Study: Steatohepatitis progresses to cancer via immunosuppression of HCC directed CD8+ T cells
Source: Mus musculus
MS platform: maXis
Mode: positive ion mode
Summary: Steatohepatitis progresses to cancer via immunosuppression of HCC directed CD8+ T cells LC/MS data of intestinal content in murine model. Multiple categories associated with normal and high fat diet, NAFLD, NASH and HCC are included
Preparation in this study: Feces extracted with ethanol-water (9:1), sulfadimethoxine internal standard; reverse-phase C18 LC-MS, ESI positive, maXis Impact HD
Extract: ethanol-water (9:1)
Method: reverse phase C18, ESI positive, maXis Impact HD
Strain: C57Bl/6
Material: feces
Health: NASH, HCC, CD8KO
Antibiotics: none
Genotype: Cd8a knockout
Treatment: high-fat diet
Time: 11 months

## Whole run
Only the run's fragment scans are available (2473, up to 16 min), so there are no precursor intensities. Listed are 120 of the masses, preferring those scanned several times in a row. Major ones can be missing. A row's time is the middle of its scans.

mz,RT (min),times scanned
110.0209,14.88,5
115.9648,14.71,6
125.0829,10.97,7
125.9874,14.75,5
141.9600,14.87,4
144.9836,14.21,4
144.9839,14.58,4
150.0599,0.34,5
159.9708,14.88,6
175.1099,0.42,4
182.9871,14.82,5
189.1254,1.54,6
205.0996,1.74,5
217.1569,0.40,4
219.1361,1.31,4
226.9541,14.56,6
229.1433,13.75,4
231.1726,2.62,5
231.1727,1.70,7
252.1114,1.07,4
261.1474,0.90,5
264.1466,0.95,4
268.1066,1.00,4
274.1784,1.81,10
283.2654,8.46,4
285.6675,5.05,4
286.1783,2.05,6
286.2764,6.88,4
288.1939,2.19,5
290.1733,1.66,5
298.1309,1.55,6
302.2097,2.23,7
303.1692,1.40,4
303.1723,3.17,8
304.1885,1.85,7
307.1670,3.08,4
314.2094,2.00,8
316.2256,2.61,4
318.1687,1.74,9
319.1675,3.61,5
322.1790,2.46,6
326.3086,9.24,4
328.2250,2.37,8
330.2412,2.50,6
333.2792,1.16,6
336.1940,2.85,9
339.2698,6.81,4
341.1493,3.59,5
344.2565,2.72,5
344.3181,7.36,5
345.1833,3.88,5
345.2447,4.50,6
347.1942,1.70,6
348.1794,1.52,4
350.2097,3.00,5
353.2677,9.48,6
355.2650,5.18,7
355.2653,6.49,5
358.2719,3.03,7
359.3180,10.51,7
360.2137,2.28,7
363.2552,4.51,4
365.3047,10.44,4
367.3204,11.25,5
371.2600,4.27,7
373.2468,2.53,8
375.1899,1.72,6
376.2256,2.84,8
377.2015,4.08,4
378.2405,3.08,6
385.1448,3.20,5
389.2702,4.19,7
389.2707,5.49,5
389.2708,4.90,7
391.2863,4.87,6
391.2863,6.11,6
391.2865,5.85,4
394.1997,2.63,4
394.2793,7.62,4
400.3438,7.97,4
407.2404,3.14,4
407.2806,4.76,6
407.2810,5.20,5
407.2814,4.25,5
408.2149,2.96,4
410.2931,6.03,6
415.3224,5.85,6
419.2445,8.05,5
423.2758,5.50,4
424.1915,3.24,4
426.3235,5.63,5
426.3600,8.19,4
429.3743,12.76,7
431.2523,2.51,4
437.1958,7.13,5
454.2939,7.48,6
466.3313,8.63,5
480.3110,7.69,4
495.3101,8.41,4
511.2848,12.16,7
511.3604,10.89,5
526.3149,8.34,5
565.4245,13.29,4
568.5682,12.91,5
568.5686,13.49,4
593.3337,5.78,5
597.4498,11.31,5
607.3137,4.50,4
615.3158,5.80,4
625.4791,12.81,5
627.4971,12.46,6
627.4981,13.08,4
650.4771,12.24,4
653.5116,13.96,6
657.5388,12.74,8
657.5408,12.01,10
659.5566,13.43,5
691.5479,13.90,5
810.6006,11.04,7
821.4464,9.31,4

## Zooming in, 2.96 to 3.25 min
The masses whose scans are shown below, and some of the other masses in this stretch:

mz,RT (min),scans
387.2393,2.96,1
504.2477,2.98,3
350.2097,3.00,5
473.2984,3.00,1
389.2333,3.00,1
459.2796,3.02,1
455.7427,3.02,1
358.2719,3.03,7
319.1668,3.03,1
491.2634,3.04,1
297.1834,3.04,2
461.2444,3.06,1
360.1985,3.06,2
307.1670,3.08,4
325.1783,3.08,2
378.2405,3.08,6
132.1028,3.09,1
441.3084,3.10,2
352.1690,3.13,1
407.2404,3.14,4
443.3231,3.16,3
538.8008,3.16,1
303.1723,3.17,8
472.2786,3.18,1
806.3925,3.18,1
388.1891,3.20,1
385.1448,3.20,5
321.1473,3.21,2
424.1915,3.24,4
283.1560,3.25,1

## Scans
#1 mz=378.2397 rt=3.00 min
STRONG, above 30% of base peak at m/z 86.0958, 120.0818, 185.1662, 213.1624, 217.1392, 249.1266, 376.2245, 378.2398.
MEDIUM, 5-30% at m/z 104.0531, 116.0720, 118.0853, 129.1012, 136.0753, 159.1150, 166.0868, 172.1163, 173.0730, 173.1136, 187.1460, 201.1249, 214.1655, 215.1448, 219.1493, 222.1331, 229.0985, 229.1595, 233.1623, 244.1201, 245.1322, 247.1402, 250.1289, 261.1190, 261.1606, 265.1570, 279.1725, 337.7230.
Likely formula C20H31N3O4 ([M+H]+, ion C20H32N3O4+). (p = 0.94). Class: Polypeptides.
Possible structures for C20H31N3O4 [M+H]+ (probability):
- 0.15 Leu-Val-Phe, CC(C)CC(N)C(=O)NC(C(=O)NC(Cc1ccccc1)C(=O)O)C(C)C
- 0.08 Ile-Val-Phe, CCC(C)C(N)C(=O)NC(C(=O)NC(Cc1ccccc1)C(=O)O)C(C)C
- 0.05 Val-Ile-Phe, CCC(C)C(NC(=O)C(N)C(C)C)C(=O)NC(Cc1ccccc1)C(=O)O
- 0.04 Val-Leu-Phe, CC(C)CC(NC(=O)C(N)C(C)C)C(=O)NC(Cc1ccccc1)C(=O)O
- 0.68 not listed
Assigned peaks:
- m/z 86.0958 C5H12N+
- m/z 116.0720 C5H10NO2+
- m/z 118.0853 C5H12NO2+
- m/z 120.0818 C8H10N+
- m/z 129.1012 C6H13N2O+
- m/z 136.0753 C8H10NO+
- m/z 159.1150 C12H15+
- m/z 166.0868 C9H12NO2+
- m/z 185.1662 C10H21N2O+
- m/z 187.1460 C9H19N2O2+
- m/z 201.1249 C9H17N2O3+
- m/z 213.1624 C16H21+
- m/z 215.1448 C15H19O+
- m/z 219.1493 C13H19N2O+
- m/z 229.1595 C16H21O+
- m/z 245.1322 C19H17+
- m/z 249.1266 C18H17O+
- m/z 261.1606 C15H21N2O2+
- m/z 378.2398 C20H32N3O4+ precursor

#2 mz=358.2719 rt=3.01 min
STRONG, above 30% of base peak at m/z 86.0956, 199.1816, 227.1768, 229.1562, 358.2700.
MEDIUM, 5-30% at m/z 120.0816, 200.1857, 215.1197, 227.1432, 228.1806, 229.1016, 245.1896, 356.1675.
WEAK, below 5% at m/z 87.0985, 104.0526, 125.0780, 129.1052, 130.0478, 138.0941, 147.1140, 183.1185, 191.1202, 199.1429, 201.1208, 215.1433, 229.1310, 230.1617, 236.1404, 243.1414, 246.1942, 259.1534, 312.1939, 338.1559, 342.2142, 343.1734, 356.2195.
Likely formula C18H35N3O4 ([M+H]+, ion C18H36N3O4+). (p = 0.95).
Possible structures for C18H35N3O4 [M+H]+ (probability):
- 0.14 Leu-leu-leu, CC(C)CC(N)C(=O)NC(CC(C)C)C(=O)NC(CC(C)C)C(=O)O
- 0.04 Ile-Ile-Ile, CCC(C)C(N)C(=O)NC(C(=O)NC(C(=O)O)C(C)CC)C(C)CC
- 0.03 Ile-Leu-Leu, CCC(C)C(N)C(=O)NC(CC(C)C)C(=O)NC(CC(C)C)C(=O)O
- 0.03 Leu-Ile-Leu, CCC(C)C(NC(=O)C(N)CC(C)C)C(=O)NC(CC(C)C)C(=O)O
- 0.76 not listed
Assigned peaks:
- m/z 86.0956 C5H12N+
- m/z 120.0816 C8H10N+
- m/z 199.1429 C10H19N2O2+
- m/z 199.1816 C11H23N2O+
- m/z 245.1896 C17H25O+
- m/z 358.2700 C18H36N3O4+ precursor

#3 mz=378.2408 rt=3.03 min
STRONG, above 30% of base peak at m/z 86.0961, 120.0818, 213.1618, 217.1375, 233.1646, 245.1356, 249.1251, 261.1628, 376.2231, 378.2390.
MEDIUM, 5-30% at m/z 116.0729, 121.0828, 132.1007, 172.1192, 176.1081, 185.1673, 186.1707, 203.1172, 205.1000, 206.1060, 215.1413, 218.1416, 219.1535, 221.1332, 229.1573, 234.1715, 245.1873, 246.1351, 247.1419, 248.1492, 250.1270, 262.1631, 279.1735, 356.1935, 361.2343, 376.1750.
Composition C20H32N3O4+; not identified further. (p = 0.93). Class: Polypeptides.
Assigned peaks:
- m/z 86.0961 C5H12N+
- m/z 120.0818 C8H10N+
- m/z 132.1007 C6H14NO2+
- m/z 176.1081 C11H14NO+
- m/z 203.1172 C12H15N2O+
- m/z 205.1000 C16H13+
- m/z 221.1332 C17H17+
- m/z 229.1573 C16H21O+
- m/z 233.1646 C14H21N2O+
- m/z 234.1715 C11H24NO4+
- m/z 378.2390 C20H32N3O4+ precursor

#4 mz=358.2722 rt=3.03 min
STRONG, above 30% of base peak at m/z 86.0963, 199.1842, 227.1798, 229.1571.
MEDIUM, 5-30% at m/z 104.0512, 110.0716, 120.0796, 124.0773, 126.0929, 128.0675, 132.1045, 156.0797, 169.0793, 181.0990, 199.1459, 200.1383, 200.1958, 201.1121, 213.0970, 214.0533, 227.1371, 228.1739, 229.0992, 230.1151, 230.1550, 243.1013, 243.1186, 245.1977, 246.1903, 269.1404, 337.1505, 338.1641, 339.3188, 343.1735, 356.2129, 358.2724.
Likely formula C18H35N3O4 ([M+H]+, ion C18H36N3O4+). This scan alone may not settle the call. (p = 0.71).
Possible structures for C18H35N3O4 [M+H]+ (probability):
- 0.11 Leu-leu-leu, CC(C)CC(N)C(=O)NC(CC(C)C)C(=O)NC(CC(C)C)C(=O)O
- 0.11 Ile-Ile-Ile, CCC(C)C(N)C(=O)NC(C(=O)NC(C(=O)O)C(C)CC)C(C)CC
- 0.04 Leu-Ile-Ile, CCC(C)C(NC(=O)C(NC(=O)C(N)CC(C)C)C(C)CC)C(=O)O
- 0.04 Ile-Ile-Leu, CCC(C)C(N)C(=O)NC(C(=O)NC(CC(C)C)C(=O)O)C(C)CC
- 0.03 Leu-Ile-Leu, CCC(C)C(NC(=O)C(N)CC(C)C)C(=O)NC(CC(C)C)C(=O)O
- 0.67 not listed
Assigned peaks:
- m/z 86.0963 C5H12N+
- m/z 104.0512 C7H6N+
- m/z 110.0716 C5H8N3+
- m/z 120.0796 C8H10N+
- m/z 124.0773 C7H10NO+
- m/z 126.0929 C7H12NO+
- m/z 156.0797 C11H10N+
- m/z 181.0990 C9H13N2O2+
- m/z 200.1383 C9H18N3O2+
- m/z 201.1121 C10H17O4+
- m/z 227.1371 C11H19N2O3+
- m/z 227.1798 C17H23+
- m/z 228.1739 C16H22N+
- m/z 230.1151 C9H16N3O4+
- m/z 230.1550 C15H20NO+
- m/z 358.2724 C18H36N3O4+ precursor

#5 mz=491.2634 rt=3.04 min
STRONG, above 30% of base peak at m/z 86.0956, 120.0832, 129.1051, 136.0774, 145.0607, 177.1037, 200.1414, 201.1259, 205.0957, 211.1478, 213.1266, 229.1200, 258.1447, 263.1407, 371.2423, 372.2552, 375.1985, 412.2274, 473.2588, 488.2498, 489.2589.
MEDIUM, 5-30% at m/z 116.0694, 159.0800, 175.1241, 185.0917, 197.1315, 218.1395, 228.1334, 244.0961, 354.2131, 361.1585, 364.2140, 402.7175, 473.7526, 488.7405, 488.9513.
Small ions: 116.0694 C5H10NO2+, 86.0956 C5H12N+.

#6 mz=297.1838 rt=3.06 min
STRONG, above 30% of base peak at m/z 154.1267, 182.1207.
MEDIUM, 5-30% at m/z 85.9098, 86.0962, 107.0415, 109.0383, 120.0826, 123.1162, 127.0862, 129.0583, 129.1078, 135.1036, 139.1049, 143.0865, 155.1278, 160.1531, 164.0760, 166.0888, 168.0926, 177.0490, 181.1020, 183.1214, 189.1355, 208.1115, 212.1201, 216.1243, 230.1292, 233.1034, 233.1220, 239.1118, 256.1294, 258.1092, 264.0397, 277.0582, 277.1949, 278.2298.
Tentative composition C15H25N2O4+. This scan alone may not settle the call. Some main peaks are unassigned, so the spectrum may be mixed.

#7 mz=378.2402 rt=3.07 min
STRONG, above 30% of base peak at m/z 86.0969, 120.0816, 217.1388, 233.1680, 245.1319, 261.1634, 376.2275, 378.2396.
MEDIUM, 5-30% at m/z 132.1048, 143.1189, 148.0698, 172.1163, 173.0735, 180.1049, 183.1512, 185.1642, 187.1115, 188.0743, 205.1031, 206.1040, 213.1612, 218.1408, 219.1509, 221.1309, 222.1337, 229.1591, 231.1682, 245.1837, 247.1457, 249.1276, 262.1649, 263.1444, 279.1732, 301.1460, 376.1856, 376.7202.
[M+H]+ of C20H31N3O4; a weak lead is Val-Phe-Leu, CC(C)CC(NC(=O)C(Cc1ccccc1)NC(=O)C(N)C(C)C)C(=O)O or something close to it. (p = 0.51). Class: Polypeptides.
Assigned peaks:
- m/z 86.0969 C5H12N+
- m/z 120.0816 C8H10N+
- m/z 143.1189 C7H15N2O+
- m/z 185.1642 C10H21N2O+
- m/z 187.1115 C13H15O+
- m/z 205.1031 C16H13+
- m/z 213.1612 C11H21N2O2+
- m/z 219.1509 C13H19N2O+
- m/z 221.1309 C17H17+
- m/z 229.1591 C16H21O+
- m/z 231.1682 C11H23N2O3+
- m/z 245.1319 C19H17+
- m/z 245.1837 C12H25N2O3+
- m/z 249.1276 C18H17O+
- m/z 263.1444 C19H19O+
- m/z 378.2396 C20H32N3O4+ precursor

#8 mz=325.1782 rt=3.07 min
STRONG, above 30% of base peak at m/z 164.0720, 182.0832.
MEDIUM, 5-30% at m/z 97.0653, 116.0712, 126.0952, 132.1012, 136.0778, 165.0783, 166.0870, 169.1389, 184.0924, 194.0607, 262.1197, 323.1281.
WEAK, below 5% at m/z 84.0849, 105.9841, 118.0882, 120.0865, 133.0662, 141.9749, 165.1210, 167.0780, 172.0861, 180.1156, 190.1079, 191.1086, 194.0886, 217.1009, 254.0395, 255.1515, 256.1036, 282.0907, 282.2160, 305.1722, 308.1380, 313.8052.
Tentative composition C16H25N2O5+. Another ion of the same compound would help confirm this. Some main peaks are unassigned, so the spectrum may be mixed.

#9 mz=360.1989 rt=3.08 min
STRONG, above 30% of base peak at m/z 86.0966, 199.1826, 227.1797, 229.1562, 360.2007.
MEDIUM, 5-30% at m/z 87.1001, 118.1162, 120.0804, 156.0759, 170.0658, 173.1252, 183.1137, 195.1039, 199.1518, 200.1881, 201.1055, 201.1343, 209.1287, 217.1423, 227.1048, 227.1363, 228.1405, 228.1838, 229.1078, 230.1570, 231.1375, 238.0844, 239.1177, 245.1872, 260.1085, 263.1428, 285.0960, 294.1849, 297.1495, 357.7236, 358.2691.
Tentative composition C16H30N3O4S+. This scan alone may not settle the call. (p = 0.67).
Possible structures for C16H29N3O4S [M+H]+ (probability):
- 0.17 Met-Pro-Ile, CCC(C)C(NC(=O)C1CCCN1C(=O)C(N)CCSC)C(=O)O
- 0.12 CSCCC(N)C(=O)N1CCC(C(=O)NC(C(=O)O)C(C)C)CC1
- 0.05 Met-Pro-Leu, CSCCC(N)C(=O)N1CCCC1C(=O)NC(CC(C)C)C(=O)O
- 0.05 CSCCC(N)C(=O)NCC1CCC(C(=O)NC(C)C(=O)O)CC1
- 0.61 not listed
Assigned peaks:
- m/z 86.0966 C5H12N+
- m/z 120.0804 C8H10N+
- m/z 156.0759 C6H10N3O2+
- m/z 183.1137 C9H15N2O2+
- m/z 195.1039 C8H19O3S+
- m/z 199.1518 C12H23S+
- m/z 199.1826 C11H23N2O+
- m/z 201.1055 C9H17N2OS+
- m/z 209.1287 C11H17N2O2+
- m/z 217.1423 C11H21O4+
- m/z 229.1562 C11H21N2O3+
- m/z 231.1375 C15H19O2+
- m/z 238.0844 C7H16N3O4S+
- m/z 245.1872 C12H25N2O3+
- m/z 263.1428 C11H23N2O3S+ loss of C5H7NO
- m/z 294.1849 C12H28N3O3S+ loss of C4H2O

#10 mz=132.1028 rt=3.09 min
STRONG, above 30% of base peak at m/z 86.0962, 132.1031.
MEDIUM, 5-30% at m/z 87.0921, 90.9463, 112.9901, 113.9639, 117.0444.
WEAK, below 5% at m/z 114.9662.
Likely formula C6H13NO2 ([M+H]+, ion C6H14NO2+). (p = 0.89).
Possible structures for C6H13NO2 [M+H]+ (probability):
- 0.18 Isoleucine, CCC(C)C(N)C(=O)O
- 0.04 Leucine, CC(C)CC(N)C(=O)O
- 0.78 not listed
Assigned peaks:
- m/z 86.0962 C5H12N+ loss of CH2O2
- m/z 132.1031 C6H14NO2+ precursor

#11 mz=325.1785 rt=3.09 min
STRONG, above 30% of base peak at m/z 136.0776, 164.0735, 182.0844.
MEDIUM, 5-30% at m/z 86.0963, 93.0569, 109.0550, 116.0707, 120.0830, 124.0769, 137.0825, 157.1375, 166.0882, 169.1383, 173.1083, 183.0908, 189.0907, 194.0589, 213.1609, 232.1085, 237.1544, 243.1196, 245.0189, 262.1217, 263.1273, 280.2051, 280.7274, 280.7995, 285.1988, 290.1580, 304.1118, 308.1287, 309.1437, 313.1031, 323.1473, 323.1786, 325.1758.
Tentative composition C16H25N2O5+. Another ion of the same compound would help confirm this. Some main peaks are unassigned, so the spectrum may be mixed.

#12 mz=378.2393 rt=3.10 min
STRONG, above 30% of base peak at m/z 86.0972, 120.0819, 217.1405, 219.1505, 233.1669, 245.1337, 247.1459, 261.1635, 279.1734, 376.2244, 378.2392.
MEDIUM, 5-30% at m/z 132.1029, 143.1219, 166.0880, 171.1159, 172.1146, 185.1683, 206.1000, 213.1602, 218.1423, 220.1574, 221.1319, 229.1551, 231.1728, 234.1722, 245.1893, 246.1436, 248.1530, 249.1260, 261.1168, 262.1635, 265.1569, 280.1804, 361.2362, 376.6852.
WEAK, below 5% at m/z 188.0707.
Likely formula C20H31N3O4 ([M+H]+, ion C20H32N3O4+). (p = 0.95). Class: Polypeptides.
Assigned peaks:
- m/z 86.0972 C5H12N+
- m/z 120.0819 C8H10N+
- m/z 132.1029 C6H14NO2+
- m/z 166.0880 C9H12NO2+
- m/z 171.1159 C13H15+
- m/z 188.0707 C11H10NO2+
- m/z 213.1602 C11H21N2O2+
- m/z 219.1505 C13H19N2O+
- m/z 221.1319 C17H17+
- m/z 229.1551 C11H21N2O3+
- m/z 233.1669 C14H21N2O+
- m/z 245.1337 C19H17+
- m/z 245.1893 C17H25O+
- m/z 246.1436 C10H20N3O4+
- m/z 280.1804 C18H22N3+
- m/z 378.2392 C20H32N3O4+ precursor

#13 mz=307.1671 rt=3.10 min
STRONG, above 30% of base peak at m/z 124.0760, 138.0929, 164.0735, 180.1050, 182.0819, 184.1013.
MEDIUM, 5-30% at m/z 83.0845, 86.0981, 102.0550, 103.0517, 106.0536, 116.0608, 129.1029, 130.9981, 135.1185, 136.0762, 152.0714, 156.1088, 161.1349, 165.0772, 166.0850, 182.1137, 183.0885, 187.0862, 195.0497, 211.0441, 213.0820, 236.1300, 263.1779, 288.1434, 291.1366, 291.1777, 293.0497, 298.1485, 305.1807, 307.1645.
Likely formula C16H22N2O4 ([M+H]+, ion C16H23N2O4+). This scan alone may not settle the call. (p = 0.76).
Assigned peaks:
- m/z 83.0845 C6H11+
- m/z 86.0981 C5H12N+
- m/z 102.0550 C4H8NO2+
- m/z 103.0517 C3H7N2O2+
- m/z 124.0760 C7H10NO+
- m/z 129.1029 C6H13N2O+
- m/z 135.1185 C10H15+
- m/z 136.0762 C8H10NO+
- m/z 138.0929 C8H12NO+
- m/z 152.0714 C8H10NO2+
- m/z 166.0850 C9H12NO2+
- m/z 182.0819 C9H12NO3+
- m/z 187.0862 C11H11N2O+
- m/z 236.1300 C13H18NO3+ loss of C3H5NO
- m/z 263.1779 C15H23N2O2+ loss of CO2
- m/z 291.1366 C15H19N2O4+ loss of CH4
- m/z 307.1645 C16H23N2O4+ precursor

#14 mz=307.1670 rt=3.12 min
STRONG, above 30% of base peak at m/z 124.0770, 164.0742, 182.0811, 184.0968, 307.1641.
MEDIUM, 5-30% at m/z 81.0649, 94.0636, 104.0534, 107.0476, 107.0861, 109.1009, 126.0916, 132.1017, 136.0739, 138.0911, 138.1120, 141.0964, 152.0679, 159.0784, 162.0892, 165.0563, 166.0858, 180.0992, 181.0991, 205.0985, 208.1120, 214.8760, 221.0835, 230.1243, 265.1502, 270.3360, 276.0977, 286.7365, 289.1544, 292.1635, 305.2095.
Likely formula C16H22N2O4 ([M+H]+, ion C16H23N2O4+). This scan alone may not settle the call. (p = 0.76).
Assigned peaks:
- m/z 94.0636 C6H8N+
- m/z 107.0476 C7H7O+
- m/z 107.0861 C8H11+
- m/z 109.1009 C8H13+
- m/z 124.0770 C7H10NO+
- m/z 126.0916 C7H12NO+
- m/z 132.1017 C6H14NO2+
- m/z 136.0739 C8H10NO+
- m/z 138.0911 C8H12NO+
- m/z 165.0563 C9H9O3+
- m/z 166.0858 C9H12NO2+
- m/z 181.0991 C14H13+
- m/z 182.0811 C9H12NO3+
- m/z 184.0968 C9H14NO3+
- m/z 205.0985 C11H13N2O2+
- m/z 208.1120 C15H14N+
- m/z 289.1544 C16H21N2O3+ loss of H2O
- m/z 307.1641 C16H23N2O4+ precursor

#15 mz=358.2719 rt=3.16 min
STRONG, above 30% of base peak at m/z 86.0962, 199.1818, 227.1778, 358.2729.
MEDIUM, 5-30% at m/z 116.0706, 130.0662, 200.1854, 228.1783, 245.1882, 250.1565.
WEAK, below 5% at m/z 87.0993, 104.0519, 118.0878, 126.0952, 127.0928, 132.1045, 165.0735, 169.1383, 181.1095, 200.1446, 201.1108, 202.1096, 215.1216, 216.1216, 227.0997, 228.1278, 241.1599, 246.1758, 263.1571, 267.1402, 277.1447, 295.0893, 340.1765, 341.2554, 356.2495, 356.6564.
Likely formula C18H35N3O4 ([M+H]+, ion C18H36N3O4+). (p = 0.96).
Possible structures for C18H35N3O4 [M+H]+ (probability):
- 0.14 Leu-leu-leu, CC(C)CC(N)C(=O)NC(CC(C)C)C(=O)NC(CC(C)C)C(=O)O
- 0.04 Ile-Ile-Ile, CCC(C)C(N)C(=O)NC(C(=O)NC(C(=O)O)C(C)CC)C(C)CC
- 0.03 Ile-Leu-Leu, CCC(C)C(N)C(=O)NC(CC(C)C)C(=O)NC(CC(C)C)C(=O)O
- 0.03 Leu-Ile-Leu, CCC(C)C(NC(=O)C(N)CC(C)C)C(=O)NC(CC(C)C)C(=O)O
- 0.76 not listed
Assigned peaks:
- m/z 86.0962 C5H12N+
- m/z 116.0706 C5H10NO2+
- m/z 118.0878 C5H12NO2+
- m/z 130.0662 C9H8N+
- m/z 199.1818 C11H23N2O+
- m/z 358.2729 C18H36N3O4+ precursor

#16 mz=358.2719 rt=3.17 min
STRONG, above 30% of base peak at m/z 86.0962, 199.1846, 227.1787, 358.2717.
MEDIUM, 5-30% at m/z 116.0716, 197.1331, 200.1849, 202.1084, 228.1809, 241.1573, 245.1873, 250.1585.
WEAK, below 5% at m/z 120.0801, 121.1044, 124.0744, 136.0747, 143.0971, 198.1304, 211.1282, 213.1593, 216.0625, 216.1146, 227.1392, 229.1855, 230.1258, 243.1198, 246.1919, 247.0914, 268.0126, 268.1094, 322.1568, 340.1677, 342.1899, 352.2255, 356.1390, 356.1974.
Likely formula C18H35N3O4 ([M+H]+, ion C18H36N3O4+). (p = 0.95).
Possible structures for C18H35N3O4 [M+H]+ (probability):
- 0.14 Leu-leu-leu, CC(C)CC(N)C(=O)NC(CC(C)C)C(=O)NC(CC(C)C)C(=O)O
- 0.04 Ile-Ile-Ile, CCC(C)C(N)C(=O)NC(C(=O)NC(C(=O)O)C(C)CC)C(C)CC
- 0.03 Ile-Leu-Leu, CCC(C)C(N)C(=O)NC(CC(C)C)C(=O)NC(CC(C)C)C(=O)O
- 0.03 Leu-Ile-Leu, CCC(C)C(NC(=O)C(N)CC(C)C)C(=O)NC(CC(C)C)C(=O)O
- 0.76 not listed
Assigned peaks:
- m/z 86.0962 C5H12N+
- m/z 116.0716 C5H10NO2+
- m/z 120.0801 C8H10N+
- m/z 197.1331 C15H17+
- m/z 202.1084 C9H16NO4+
- m/z 213.1593 C11H21N2O2+
- m/z 227.1787 C17H23+
- m/z 358.2717 C18H36N3O4+ precursor

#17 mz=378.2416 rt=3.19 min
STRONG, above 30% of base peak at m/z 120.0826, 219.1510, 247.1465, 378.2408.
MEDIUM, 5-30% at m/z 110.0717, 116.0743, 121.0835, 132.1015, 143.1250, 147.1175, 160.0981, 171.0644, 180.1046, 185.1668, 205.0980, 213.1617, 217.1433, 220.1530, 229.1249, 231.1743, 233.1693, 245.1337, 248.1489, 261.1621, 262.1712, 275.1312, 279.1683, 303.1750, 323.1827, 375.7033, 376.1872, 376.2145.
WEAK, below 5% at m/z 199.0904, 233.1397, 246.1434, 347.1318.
Tentative composition C20H32N3O4+. (p = 0.68).
Possible structures for C20H31N3O4 [M+H]+ (probability):
- 0.27 Phe-Val-Leu, CC(C)CC(NC(=O)C(NC(=O)C(N)Cc1ccccc1)C(C)C)C(=O)O
- 0.05 Phe-Val-Ile, CCC(C)C(NC(=O)C(NC(=O)C(N)Cc1ccccc1)C(C)C)C(=O)O
- 0.04 CCCC(NC(=O)C(N)Cc1ccccc1)C(=O)NC(CC(C)C)C(=O)O (in silico)
- 0.64 not listed
Assigned peaks:
- m/z 110.0717 C5H8N3+
- m/z 132.1015 C6H14NO2+
- m/z 147.1175 C11H15+
- m/z 160.0981 C7H14NO3+
- m/z 171.0644 C8H11O4+
- m/z 185.1668 C10H21N2O+
- m/z 205.0980 C11H13N2O2+
- m/z 217.1433 C11H21O4+
- m/z 219.1510 C13H19N2O+
- m/z 231.1743 C16H23O+
- m/z 245.1337 C19H17+
- m/z 246.1434 C10H20N3O4+
- m/z 261.1621 C15H21N2O2+
- m/z 279.1683 C15H23N2O3+ loss of C5H9NO
- m/z 378.2408 C20H32N3O4+ precursor

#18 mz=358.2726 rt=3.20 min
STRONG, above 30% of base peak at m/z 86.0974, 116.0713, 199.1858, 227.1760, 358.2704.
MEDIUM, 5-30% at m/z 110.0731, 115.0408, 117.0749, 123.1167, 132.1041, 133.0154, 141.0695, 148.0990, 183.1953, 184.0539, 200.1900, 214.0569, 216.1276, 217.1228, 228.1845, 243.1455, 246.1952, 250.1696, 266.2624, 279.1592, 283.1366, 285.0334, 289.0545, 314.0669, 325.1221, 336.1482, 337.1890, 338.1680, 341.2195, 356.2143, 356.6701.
Composition C18H36N3O4+; not identified further. This scan alone may not settle the call. (p = 0.93).
Possible structures for C18H35N3O4 [M+H]+ (probability):
- 0.16 Leu-leu-leu, CC(C)CC(N)C(=O)NC(CC(C)C)C(=O)NC(CC(C)C)C(=O)O
- 0.06 Ile-Ile-Ile, CCC(C)C(N)C(=O)NC(C(=O)NC(C(=O)O)C(C)CC)C(C)CC
- 0.06 Leu-Ile-Ile, CCC(C)C(NC(=O)C(NC(=O)C(N)CC(C)C)C(C)CC)C(=O)O
- 0.05 Leu-Leu-Ile, CCC(C)C(NC(=O)C(CC(C)C)NC(=O)C(N)CC(C)C)C(=O)O
- 0.04 Ile-Ile-Leu, CCC(C)C(N)C(=O)NC(C(=O)NC(CC(C)C)C(=O)O)C(C)CC
- 0.63 not listed
Assigned peaks:
- m/z 86.0974 C5H12N+
- m/z 116.0713 C5H10NO2+
- m/z 123.1167 C9H15+
- m/z 141.0695 C11H9+
- m/z 227.1760 C12H23N2O2+
- m/z 246.1952 C15H24N3+
- m/z 358.2704 C18H36N3O4+ precursor

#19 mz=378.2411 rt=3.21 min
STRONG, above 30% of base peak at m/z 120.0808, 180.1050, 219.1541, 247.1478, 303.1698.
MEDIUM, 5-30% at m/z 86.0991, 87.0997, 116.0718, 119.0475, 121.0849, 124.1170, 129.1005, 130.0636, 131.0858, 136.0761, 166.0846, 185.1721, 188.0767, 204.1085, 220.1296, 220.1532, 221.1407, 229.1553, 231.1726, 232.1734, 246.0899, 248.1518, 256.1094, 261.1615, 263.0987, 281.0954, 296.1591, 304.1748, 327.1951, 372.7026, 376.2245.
Likely formula C20H31N3O4 ([M+H]+, ion C20H32N3O4+). (p = 0.71).
Possible structures for C20H31N3O4 [M+H]+ (probability):
- 0.31 Phe-Val-Leu, CC(C)CC(NC(=O)C(NC(=O)C(N)Cc1ccccc1)C(C)C)C(=O)O
- 0.03 Phe-Val-Ile, CCC(C)C(NC(=O)C(NC(=O)C(N)Cc1ccccc1)C(C)C)C(=O)O
- 0.66 not listed
Assigned peaks:
- m/z 116.0718 C5H10NO2+
- m/z 120.0808 C8H10N+
- m/z 129.1005 C6H13N2O+
- m/z 130.0636 C9H8N+
- m/z 131.0858 C10H11+
- m/z 136.0761 C8H10NO+
- m/z 166.0846 C9H12NO2+
- m/z 220.1296 C8H18N3O4+
- m/z 220.1532 C10H22NO4+
- m/z 229.1553 C11H21N2O3+
- m/z 247.1478 C19H19+
- m/z 261.1615 C15H21N2O2+
- m/z 296.1591 C14H22N3O4+ loss of C6H10
- m/z 303.1698 C17H23N2O3+ loss of C3H9NO

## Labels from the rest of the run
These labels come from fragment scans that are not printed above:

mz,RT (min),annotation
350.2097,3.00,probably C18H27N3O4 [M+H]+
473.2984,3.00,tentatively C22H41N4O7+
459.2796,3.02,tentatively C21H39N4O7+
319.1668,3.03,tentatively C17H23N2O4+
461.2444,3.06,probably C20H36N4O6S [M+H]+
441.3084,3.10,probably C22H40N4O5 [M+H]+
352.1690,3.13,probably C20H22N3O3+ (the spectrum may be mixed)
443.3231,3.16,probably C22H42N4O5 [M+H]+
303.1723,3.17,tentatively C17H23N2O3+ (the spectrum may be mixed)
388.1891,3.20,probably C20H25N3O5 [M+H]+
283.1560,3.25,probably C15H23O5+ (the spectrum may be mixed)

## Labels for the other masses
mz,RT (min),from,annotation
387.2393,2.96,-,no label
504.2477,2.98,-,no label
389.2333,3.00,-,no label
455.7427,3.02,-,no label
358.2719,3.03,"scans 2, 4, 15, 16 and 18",probably C18H35N3O4 [M+H]+
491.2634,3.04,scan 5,no label
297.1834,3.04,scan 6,tentatively C15H25N2O4+ (the spectrum may be mixed)
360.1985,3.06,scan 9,tentatively C16H30N3O4S+
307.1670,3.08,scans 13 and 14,probably C16H22N2O4 [M+H]+
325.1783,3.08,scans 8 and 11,tentatively C16H25N2O5+ (the spectrum may be mixed)
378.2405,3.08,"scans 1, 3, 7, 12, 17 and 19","tentatively Val-Phe-Leu or an isomer, C20H31N3O4 [M+H]+"
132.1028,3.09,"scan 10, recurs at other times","probably C6H13NO2 [M+H]+ (perhaps background, or a peak's tail)"
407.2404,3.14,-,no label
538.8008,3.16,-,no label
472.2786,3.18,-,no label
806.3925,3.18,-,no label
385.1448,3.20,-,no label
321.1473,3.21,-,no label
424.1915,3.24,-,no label